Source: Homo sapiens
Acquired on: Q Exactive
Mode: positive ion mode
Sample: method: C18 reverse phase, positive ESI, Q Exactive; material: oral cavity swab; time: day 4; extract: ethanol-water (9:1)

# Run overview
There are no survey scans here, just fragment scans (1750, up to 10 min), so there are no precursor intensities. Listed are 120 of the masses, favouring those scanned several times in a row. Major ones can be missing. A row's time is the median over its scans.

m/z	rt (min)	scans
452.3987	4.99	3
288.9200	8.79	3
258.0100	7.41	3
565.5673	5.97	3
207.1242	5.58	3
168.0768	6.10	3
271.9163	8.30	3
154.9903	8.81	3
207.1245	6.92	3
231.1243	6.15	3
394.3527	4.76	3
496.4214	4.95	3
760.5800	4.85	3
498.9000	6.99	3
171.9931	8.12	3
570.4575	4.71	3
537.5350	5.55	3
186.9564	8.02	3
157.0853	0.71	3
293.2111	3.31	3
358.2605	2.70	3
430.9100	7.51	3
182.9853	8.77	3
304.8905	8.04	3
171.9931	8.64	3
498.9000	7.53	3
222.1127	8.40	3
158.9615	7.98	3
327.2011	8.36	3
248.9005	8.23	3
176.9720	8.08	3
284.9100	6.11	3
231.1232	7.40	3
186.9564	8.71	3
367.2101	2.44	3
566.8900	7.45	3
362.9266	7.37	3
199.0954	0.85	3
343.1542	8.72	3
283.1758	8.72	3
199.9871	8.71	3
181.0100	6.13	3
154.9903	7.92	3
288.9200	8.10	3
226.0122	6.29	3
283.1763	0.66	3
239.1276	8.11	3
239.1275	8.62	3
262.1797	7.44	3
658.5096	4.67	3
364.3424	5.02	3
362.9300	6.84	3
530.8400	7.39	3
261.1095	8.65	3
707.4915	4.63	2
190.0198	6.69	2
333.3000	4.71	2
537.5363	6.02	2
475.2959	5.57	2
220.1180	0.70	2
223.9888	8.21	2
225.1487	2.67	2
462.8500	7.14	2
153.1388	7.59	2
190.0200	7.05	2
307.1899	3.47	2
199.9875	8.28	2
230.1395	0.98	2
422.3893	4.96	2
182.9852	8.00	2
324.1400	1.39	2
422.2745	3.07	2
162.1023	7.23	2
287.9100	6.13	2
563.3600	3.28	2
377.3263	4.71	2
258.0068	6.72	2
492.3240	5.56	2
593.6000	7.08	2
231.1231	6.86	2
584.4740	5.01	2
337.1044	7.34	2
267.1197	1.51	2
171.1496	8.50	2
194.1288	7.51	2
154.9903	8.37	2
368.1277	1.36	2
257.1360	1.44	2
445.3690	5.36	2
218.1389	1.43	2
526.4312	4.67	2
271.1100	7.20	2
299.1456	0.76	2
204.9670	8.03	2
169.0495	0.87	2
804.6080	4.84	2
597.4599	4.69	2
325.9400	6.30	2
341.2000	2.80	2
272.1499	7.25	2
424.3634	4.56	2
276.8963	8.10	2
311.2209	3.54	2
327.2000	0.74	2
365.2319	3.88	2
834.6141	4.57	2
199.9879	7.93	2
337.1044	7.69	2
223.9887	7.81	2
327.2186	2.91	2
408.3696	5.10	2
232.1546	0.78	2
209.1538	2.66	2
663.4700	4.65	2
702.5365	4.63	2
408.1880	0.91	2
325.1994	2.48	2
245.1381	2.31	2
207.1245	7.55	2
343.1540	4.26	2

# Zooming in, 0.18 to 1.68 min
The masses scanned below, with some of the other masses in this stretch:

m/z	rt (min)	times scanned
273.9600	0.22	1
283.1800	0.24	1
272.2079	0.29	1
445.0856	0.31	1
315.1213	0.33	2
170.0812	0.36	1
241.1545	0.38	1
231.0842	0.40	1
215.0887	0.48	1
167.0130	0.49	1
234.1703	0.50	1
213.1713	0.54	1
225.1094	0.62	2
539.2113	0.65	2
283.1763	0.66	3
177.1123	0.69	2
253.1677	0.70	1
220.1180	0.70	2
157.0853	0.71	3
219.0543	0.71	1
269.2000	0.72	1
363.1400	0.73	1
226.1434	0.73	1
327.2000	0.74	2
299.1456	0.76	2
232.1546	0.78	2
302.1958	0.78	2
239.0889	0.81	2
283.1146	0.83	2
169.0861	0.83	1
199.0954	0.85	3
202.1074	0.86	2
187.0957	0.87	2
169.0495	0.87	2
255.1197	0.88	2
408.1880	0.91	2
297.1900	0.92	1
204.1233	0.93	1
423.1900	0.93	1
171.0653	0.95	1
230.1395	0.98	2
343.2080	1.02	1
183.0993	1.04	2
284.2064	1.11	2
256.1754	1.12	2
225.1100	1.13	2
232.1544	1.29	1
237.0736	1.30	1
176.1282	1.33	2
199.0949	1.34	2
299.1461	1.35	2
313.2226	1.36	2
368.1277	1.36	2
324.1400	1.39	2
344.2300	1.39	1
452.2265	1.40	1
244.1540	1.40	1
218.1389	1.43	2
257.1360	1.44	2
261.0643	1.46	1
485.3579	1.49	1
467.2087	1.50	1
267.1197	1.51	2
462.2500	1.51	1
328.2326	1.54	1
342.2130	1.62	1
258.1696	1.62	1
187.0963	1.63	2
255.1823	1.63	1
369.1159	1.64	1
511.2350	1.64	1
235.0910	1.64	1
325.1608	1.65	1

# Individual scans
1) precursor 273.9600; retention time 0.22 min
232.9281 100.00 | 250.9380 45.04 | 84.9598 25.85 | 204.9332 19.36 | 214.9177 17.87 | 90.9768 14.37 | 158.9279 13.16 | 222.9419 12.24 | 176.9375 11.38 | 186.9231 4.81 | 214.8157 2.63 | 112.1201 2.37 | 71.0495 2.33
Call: Likely inorganic or metal-containing ion.

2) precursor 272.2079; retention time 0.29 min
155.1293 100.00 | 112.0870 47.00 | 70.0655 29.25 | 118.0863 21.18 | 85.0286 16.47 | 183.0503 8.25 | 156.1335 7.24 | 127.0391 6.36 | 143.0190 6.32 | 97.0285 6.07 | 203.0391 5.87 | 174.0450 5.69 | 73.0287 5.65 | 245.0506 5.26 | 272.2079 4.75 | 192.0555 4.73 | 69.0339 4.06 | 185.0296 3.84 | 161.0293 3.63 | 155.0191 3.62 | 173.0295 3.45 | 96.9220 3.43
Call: Fragments with one fitting formula: 70.0655 C4H8N+. Commonly read as 70.0655 (proline immonium), though other structures fit. No confident formula. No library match.

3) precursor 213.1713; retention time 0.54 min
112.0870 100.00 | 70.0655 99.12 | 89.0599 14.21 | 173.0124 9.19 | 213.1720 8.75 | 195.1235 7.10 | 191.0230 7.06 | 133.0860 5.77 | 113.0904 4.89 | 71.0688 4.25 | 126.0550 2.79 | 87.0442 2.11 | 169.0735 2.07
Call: Best ion formula, uncertain: C10H21N4O+.

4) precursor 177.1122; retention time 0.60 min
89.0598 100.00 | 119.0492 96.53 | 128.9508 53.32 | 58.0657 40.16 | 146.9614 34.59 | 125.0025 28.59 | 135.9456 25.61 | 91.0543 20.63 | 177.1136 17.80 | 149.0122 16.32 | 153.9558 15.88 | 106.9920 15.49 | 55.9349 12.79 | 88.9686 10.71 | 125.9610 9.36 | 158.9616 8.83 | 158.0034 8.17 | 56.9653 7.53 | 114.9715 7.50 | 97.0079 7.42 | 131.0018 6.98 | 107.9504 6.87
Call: Composition C8H17O4+; not identified further. This scan alone may not settle the call. Some main peaks are unassigned, so the spectrum may be mixed.

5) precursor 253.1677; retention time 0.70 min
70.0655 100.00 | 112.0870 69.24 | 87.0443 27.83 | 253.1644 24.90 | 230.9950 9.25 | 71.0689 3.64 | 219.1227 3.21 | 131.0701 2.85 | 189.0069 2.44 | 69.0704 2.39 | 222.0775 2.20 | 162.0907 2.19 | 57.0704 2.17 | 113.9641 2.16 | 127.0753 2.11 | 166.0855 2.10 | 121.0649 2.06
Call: Fragments with one fitting formula: 70.0655 C4H8N+. Commonly read as 70.0655 (proline immonium), though other structures fit. No confident formula. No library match.

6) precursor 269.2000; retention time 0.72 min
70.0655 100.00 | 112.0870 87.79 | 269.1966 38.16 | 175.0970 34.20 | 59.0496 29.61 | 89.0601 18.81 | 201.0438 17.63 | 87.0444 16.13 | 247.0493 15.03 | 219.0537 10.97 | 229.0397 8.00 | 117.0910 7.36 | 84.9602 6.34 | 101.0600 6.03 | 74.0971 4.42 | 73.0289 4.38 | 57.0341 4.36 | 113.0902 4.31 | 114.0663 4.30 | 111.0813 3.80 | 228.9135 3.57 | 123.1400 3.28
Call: Fragments with one fitting formula: 70.0655 C4H8N+, 59.0496 C3H7O+. Commonly read as 70.0655 (proline immonium), though other structures fit. No confident formula. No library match.

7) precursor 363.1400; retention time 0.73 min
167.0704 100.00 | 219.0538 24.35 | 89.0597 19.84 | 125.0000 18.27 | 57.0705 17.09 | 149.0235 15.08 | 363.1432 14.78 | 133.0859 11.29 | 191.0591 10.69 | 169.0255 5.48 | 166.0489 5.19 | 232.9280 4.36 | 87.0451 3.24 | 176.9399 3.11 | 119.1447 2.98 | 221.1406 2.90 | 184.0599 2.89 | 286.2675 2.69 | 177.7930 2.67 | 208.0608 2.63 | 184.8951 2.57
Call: C12H28O10P+; most likely C12H27O10P as [M+H]+. No structure assigned. This scan alone may not settle the call.
Ranked candidates for C12H27O10P [M+H]+:
- hexaethylene glycol monophosphate, O=P(O)(O)OCCOCCOCCOCCOCCOCCO 45%
- bis[2-[2-(2-hydroxyethoxy)ethoxy]ethyl] hydrogen phosphate, O=P(O)(OCCOCCOCCO)OCCOCCOCCO 8%
- something else 47%

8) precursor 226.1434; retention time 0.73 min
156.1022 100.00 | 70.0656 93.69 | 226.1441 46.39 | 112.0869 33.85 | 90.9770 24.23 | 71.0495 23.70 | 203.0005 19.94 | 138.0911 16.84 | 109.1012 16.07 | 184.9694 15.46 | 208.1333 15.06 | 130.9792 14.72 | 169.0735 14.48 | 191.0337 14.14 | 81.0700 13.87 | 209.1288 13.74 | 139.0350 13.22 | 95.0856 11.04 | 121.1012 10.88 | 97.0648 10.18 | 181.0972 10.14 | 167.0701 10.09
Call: Losses from the precursor: H2O to 208.1333, C3H9N to 167.0701. Assigned product ions: 156.1022 C8H14NO2+, 70.0656 C4H8N+. C12H20NO3+; most likely C12H19NO3 as [M+H]+. No structure assigned.

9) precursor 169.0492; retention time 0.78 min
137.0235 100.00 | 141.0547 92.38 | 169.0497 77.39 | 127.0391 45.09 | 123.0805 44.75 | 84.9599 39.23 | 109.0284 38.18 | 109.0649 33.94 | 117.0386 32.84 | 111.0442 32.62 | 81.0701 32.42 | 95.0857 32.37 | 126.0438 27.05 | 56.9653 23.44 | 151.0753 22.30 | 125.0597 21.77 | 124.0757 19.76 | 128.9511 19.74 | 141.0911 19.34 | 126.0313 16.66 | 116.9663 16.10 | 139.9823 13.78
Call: Assigned ions: 141.0547 C7H9O3+, 137.0235 C7H5O3+, 127.0391 C6H7O3+, 109.0284 C6H5O2+. C8H9O4+; most likely C8H8O4 as [M+H]+. No structure assigned.

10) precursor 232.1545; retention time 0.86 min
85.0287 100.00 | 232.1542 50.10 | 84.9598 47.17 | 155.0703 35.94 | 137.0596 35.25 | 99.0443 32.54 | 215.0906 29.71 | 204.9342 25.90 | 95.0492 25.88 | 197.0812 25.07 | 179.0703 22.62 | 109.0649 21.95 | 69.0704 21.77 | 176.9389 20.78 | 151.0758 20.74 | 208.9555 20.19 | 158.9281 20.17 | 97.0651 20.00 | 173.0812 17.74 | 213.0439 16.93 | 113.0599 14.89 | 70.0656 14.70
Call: Assigned ions: 155.0703 C8H11O3+, 137.0596 C8H9O2+, 99.0443 C5H7O2+, 85.0287 C4H5O2+. [M+H]+ of CAR 4:0, C11H21NO4 (rule-based lipid annotation). Branching and the place of the chain on the backbone are not determined.

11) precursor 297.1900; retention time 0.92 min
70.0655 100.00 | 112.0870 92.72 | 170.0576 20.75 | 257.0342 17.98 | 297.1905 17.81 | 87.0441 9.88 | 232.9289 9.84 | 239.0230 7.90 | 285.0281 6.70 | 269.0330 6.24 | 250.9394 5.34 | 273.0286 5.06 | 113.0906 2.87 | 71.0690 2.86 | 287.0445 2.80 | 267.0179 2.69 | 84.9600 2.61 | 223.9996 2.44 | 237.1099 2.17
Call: Fragments with one fitting formula: 87.0441 C4H7O2+, 70.0655 C4H8N+. Commonly read as 70.0655 (proline immonium), though other structures fit. No confident formula. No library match.

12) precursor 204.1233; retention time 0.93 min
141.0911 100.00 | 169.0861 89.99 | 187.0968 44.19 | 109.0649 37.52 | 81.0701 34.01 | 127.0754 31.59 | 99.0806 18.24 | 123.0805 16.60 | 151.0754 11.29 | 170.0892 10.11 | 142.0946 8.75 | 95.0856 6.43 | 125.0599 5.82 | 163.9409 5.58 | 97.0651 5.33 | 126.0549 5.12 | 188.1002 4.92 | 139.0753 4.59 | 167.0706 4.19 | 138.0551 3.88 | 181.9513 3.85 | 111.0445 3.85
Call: C9H18NO4+; most likely C9H14O4 as [M+NH4]+. No structure assigned.

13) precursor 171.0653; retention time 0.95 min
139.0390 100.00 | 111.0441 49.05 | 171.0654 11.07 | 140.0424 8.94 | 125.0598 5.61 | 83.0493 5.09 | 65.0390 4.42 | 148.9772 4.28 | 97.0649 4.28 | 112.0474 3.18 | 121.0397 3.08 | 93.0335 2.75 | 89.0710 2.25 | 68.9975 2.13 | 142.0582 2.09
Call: C8H11O4+; most likely C8H10O4 as [M+H]+. No structure assigned.

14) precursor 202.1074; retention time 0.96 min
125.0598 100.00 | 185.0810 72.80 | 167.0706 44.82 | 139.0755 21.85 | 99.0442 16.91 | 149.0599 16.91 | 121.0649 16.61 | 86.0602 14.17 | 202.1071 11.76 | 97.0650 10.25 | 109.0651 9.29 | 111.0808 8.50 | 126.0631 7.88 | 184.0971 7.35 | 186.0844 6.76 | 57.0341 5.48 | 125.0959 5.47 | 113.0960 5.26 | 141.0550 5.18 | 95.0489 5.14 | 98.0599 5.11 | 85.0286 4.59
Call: Peaks explained: 185.0810 C9H13O4+, 167.0706 C9H11O3+, 149.0599 C9H9O2+, 139.0755 C8H11O2+, 125.0598 C7H9O2+, 99.0442 C5H7O2+. Composition C9H16NO4+; not identified further.

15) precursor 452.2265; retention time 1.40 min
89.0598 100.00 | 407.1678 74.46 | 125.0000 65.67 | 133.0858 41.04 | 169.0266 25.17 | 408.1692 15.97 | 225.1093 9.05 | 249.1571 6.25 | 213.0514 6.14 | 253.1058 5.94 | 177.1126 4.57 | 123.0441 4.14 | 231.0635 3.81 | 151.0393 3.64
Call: Losses from the precursor: C2H7N to 407.1678. Best ion formula, uncertain: C24H30N5O4+. This spectrum alone may not be enough to confirm it.
Ranked candidates for C24H29N5O4 [M+H]+:
- Valeryl-4-hydroxyvalsartan, CC(O)CCC(=O)N(Cc1ccc(-c2ccccc2-c2nn[nH]n2)cc1)C(C(=O)O)C(C)C 42%
- something else 58%

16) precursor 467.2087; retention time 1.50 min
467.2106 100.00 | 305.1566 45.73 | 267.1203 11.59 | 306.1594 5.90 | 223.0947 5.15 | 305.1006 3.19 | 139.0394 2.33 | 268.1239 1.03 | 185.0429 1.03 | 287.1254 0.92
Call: Losses from the precursor: C6H10O5 to 305.1566. Fragment formulas: 305.1566 C12H26NaO7+, 139.0394 C7H7O3+. C18H36NaO12+; most likely C18H36O12 as [M+Na]+. No structure assigned.
Ranked candidates for C18H36O12 [M+Na]+:
- OCCOCCOCCOCCOCCOCCOC1OC(CO)C(O)C(O)C1O (in silico) 16%
- something else 84%

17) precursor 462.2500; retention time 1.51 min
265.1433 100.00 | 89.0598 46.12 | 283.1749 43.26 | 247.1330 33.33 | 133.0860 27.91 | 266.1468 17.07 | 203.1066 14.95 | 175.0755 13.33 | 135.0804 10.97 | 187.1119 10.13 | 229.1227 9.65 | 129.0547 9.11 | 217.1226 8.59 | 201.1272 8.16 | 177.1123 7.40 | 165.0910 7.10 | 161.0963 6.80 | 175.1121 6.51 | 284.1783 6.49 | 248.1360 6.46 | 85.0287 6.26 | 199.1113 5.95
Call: Comes out with scan 16, and the two masses fit one molecule, C18H36O12, as [M+Na]+ there and [M+NH4]+ here. Going by this scan only: Fragments with one fitting formula: 89.0598 C4H9O2+, 85.0287 C4H5O2+. Commonly read as 89.0598 (polyethylene glycol unit), though other structures fit. Formula candidates: C25H36NO7+ 0.45. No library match.

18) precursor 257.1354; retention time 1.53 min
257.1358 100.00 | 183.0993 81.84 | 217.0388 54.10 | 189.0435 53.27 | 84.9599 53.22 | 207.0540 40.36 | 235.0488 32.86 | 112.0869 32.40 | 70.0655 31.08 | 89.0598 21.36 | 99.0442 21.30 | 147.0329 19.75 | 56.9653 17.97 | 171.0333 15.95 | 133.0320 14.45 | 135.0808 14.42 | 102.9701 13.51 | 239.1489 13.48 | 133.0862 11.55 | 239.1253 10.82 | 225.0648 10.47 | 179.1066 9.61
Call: Losses from the precursor: H2O to 239.1253. Fragments with one fitting formula: 89.0598 C4H9O2+. Commonly read as 89.0598 (polyethylene glycol unit), though other structures fit. No confident formula. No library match.

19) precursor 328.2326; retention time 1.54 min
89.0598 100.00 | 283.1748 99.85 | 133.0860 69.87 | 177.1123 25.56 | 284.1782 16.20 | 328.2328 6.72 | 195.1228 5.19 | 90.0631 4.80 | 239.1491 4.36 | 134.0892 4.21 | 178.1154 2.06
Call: Losses from the precursor: C2H7N to 283.1748. Peaks explained: 283.1748 C12H27O7+, 89.0598 C4H9O2+. Tentatively CCOCCOCCOCCOCCOCCOCCO (C14H30O7, [M+NH4]+). Class: Organooxygen compounds.
Ranked candidates for C14H30O7 [M+NH4]+:
- CCOCCOCCOCCOCCOCCOCCO 63%
- something else 37%

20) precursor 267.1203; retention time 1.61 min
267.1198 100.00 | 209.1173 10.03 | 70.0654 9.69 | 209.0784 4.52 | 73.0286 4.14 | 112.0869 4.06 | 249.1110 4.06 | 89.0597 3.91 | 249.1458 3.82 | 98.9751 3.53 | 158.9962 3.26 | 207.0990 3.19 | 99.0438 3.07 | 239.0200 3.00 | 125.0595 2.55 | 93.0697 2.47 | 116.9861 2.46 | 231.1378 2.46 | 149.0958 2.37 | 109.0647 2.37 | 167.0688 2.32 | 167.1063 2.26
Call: Losses from the precursor: H2O to 249.1110, C2H4O2 to 207.0990. Fragments with one fitting formula: 93.0697 C7H9+, 89.0597 C4H9O2+, 73.0286 C3H5O2+, 70.0654 C4H8N+. Commonly read as 89.0597 (polyethylene glycol unit), 70.0654 (proline immonium), though other structures fit. No confident formula. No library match.

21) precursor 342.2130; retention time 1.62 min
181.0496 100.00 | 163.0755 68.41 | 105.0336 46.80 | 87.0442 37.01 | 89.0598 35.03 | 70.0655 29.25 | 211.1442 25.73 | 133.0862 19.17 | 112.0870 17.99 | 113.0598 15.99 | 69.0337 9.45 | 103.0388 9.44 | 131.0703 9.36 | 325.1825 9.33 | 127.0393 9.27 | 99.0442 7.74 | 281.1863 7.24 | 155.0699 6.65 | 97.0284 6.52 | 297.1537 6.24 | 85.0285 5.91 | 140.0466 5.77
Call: Best ion formula, uncertain: C14H32NO8+. This scan alone may not settle the call.

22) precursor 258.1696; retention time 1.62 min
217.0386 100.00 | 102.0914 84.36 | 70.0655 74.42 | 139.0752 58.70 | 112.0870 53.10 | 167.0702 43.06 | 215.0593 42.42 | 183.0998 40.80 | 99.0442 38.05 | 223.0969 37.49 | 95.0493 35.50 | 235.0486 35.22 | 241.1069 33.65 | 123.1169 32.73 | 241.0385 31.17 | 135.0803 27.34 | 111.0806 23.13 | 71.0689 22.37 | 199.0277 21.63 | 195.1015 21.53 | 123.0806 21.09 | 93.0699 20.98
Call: Best ion formula, uncertain: C13H24NO4+. This scan alone may not settle the call.

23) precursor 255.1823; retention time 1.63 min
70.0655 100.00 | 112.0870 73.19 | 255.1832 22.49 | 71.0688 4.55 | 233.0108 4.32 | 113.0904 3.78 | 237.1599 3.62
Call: Fragments: 112.0870 C5H10N3+, 70.0655 C4H8N+. Best ion formula, uncertain: C12H23N4O2+.

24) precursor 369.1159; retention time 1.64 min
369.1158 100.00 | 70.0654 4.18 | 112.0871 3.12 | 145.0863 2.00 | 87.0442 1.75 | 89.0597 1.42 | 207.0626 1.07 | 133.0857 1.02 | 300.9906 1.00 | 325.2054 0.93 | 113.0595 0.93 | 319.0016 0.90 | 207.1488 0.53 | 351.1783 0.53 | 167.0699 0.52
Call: Losses from the precursor: C6H10O5 to 207.0626. Fragments with one fitting formula: 89.0597 C4H9O2+, 87.0442 C4H7O2+, 70.0654 C4H8N+. Commonly read as 89.0597 (polyethylene glycol unit), 70.0654 (proline immonium), though other structures fit. No confident formula. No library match.

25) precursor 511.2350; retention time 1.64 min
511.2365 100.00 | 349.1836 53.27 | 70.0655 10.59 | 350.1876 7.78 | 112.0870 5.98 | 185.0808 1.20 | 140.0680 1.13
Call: Losses from the precursor: C6H10O5 to 349.1836. Fragments with one fitting formula: 70.0655 C4H8N+. Commonly read as 70.0655 (proline immonium), though other structures fit. No confident formula. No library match.

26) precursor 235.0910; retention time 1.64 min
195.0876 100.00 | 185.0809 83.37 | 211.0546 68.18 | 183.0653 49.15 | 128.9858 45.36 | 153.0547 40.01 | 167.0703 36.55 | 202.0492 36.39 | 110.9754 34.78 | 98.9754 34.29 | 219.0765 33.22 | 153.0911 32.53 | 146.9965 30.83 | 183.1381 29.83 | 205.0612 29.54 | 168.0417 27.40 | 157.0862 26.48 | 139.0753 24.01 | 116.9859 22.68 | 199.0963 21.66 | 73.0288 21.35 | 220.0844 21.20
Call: Fragments with one fitting formula: 73.0288 C3H5O2+. No confident formula. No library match.

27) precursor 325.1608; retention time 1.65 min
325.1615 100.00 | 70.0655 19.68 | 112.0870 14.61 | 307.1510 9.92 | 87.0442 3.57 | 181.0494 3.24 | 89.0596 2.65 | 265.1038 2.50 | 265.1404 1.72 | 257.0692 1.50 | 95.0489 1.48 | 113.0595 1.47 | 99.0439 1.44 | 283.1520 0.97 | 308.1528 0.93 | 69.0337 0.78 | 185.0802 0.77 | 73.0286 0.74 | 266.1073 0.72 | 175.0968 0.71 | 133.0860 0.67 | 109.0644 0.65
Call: Losses from the precursor: H2O to 307.1510. Fragments with one fitting formula: 89.0596 C4H9O2+, 87.0442 C4H7O2+, 70.0655 C4H8N+. Commonly read as 70.0655 (proline immonium), though other structures fit. No confident formula. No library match.

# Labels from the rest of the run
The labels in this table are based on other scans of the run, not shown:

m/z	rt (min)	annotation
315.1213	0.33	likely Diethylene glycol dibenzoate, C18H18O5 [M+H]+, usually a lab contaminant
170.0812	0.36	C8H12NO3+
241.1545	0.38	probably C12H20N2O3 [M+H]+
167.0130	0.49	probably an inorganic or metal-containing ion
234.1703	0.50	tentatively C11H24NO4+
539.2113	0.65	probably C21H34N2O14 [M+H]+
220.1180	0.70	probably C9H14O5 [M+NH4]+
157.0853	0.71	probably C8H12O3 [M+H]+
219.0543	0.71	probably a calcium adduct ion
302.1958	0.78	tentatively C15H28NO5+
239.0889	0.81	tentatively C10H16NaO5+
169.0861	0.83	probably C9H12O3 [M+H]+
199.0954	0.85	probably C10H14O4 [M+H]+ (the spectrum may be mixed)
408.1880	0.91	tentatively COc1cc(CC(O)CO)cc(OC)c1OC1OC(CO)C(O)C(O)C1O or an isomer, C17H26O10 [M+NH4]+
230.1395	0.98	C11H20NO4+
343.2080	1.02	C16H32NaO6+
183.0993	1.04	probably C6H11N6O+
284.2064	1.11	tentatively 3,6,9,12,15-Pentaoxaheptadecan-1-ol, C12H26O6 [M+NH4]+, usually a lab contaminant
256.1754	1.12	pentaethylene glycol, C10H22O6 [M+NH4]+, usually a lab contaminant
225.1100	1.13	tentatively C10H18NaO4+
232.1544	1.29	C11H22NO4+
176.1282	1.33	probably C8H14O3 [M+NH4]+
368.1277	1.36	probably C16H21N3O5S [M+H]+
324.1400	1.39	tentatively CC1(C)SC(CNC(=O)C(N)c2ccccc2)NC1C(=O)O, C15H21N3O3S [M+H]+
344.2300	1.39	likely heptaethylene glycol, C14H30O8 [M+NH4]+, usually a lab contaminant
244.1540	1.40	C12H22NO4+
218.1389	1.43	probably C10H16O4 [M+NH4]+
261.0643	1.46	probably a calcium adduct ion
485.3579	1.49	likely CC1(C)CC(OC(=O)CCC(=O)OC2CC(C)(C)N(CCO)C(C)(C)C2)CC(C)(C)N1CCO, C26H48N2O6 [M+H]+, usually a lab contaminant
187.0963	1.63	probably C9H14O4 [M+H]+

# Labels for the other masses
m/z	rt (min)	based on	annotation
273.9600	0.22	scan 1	probably an inorganic or metal-containing ion
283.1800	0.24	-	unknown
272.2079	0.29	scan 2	unknown
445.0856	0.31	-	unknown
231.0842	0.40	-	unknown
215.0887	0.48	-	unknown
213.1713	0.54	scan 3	tentatively C10H21N4O+
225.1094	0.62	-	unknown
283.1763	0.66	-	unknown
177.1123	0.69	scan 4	probably C8H17O4+ (the spectrum may be mixed)
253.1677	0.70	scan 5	unknown
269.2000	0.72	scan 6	unknown
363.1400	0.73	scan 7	probably C12H27O10P [M+H]+
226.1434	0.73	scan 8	probably C12H19NO3 [M+H]+
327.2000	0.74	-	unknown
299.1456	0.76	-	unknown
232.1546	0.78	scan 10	CAR 4:0, C11H21NO4 [M+H]+
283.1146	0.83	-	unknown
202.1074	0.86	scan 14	C9H16NO4+
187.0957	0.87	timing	probably [M+H]+ of the molecule that gives 204.1233 (C9H14O4)
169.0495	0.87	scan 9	probably C8H8O4 [M+H]+
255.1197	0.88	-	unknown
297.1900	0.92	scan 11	unknown
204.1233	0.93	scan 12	probably C9H14O4 [M+NH4]+
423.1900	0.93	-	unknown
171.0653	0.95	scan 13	probably C8H10O4 [M+H]+
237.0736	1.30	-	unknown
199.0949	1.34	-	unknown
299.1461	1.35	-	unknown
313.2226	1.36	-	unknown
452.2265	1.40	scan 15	tentatively C24H30N5O4+
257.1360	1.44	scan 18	unknown
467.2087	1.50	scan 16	probably C18H36O12 [M+Na]+
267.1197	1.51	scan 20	unknown
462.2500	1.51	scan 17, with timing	probably [M+NH4]+ of the molecule that gives 467.2087 (C18H36O12)
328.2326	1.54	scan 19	tentatively CCOCCOCCOCCOCCOCCOCCO, C14H30O7 [M+NH4]+, usually a lab contaminant
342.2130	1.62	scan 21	tentatively C14H32NO8+
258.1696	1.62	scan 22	tentatively C13H24NO4+
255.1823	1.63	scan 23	tentatively C12H23N4O2+
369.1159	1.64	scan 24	unknown
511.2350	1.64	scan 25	unknown
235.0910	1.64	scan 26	unknown
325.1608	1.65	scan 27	unknown

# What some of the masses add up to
- At 0.93 min, 2 masses probably come from one molecule, C9H14O4: 204.1233 [M+NH4]+ and 187.0957 [M+H]+.
- At 1.50 min, 2 masses probably come from one molecule, C18H36O12: 467.2087 [M+Na]+ and 462.2500 [M+NH4]+.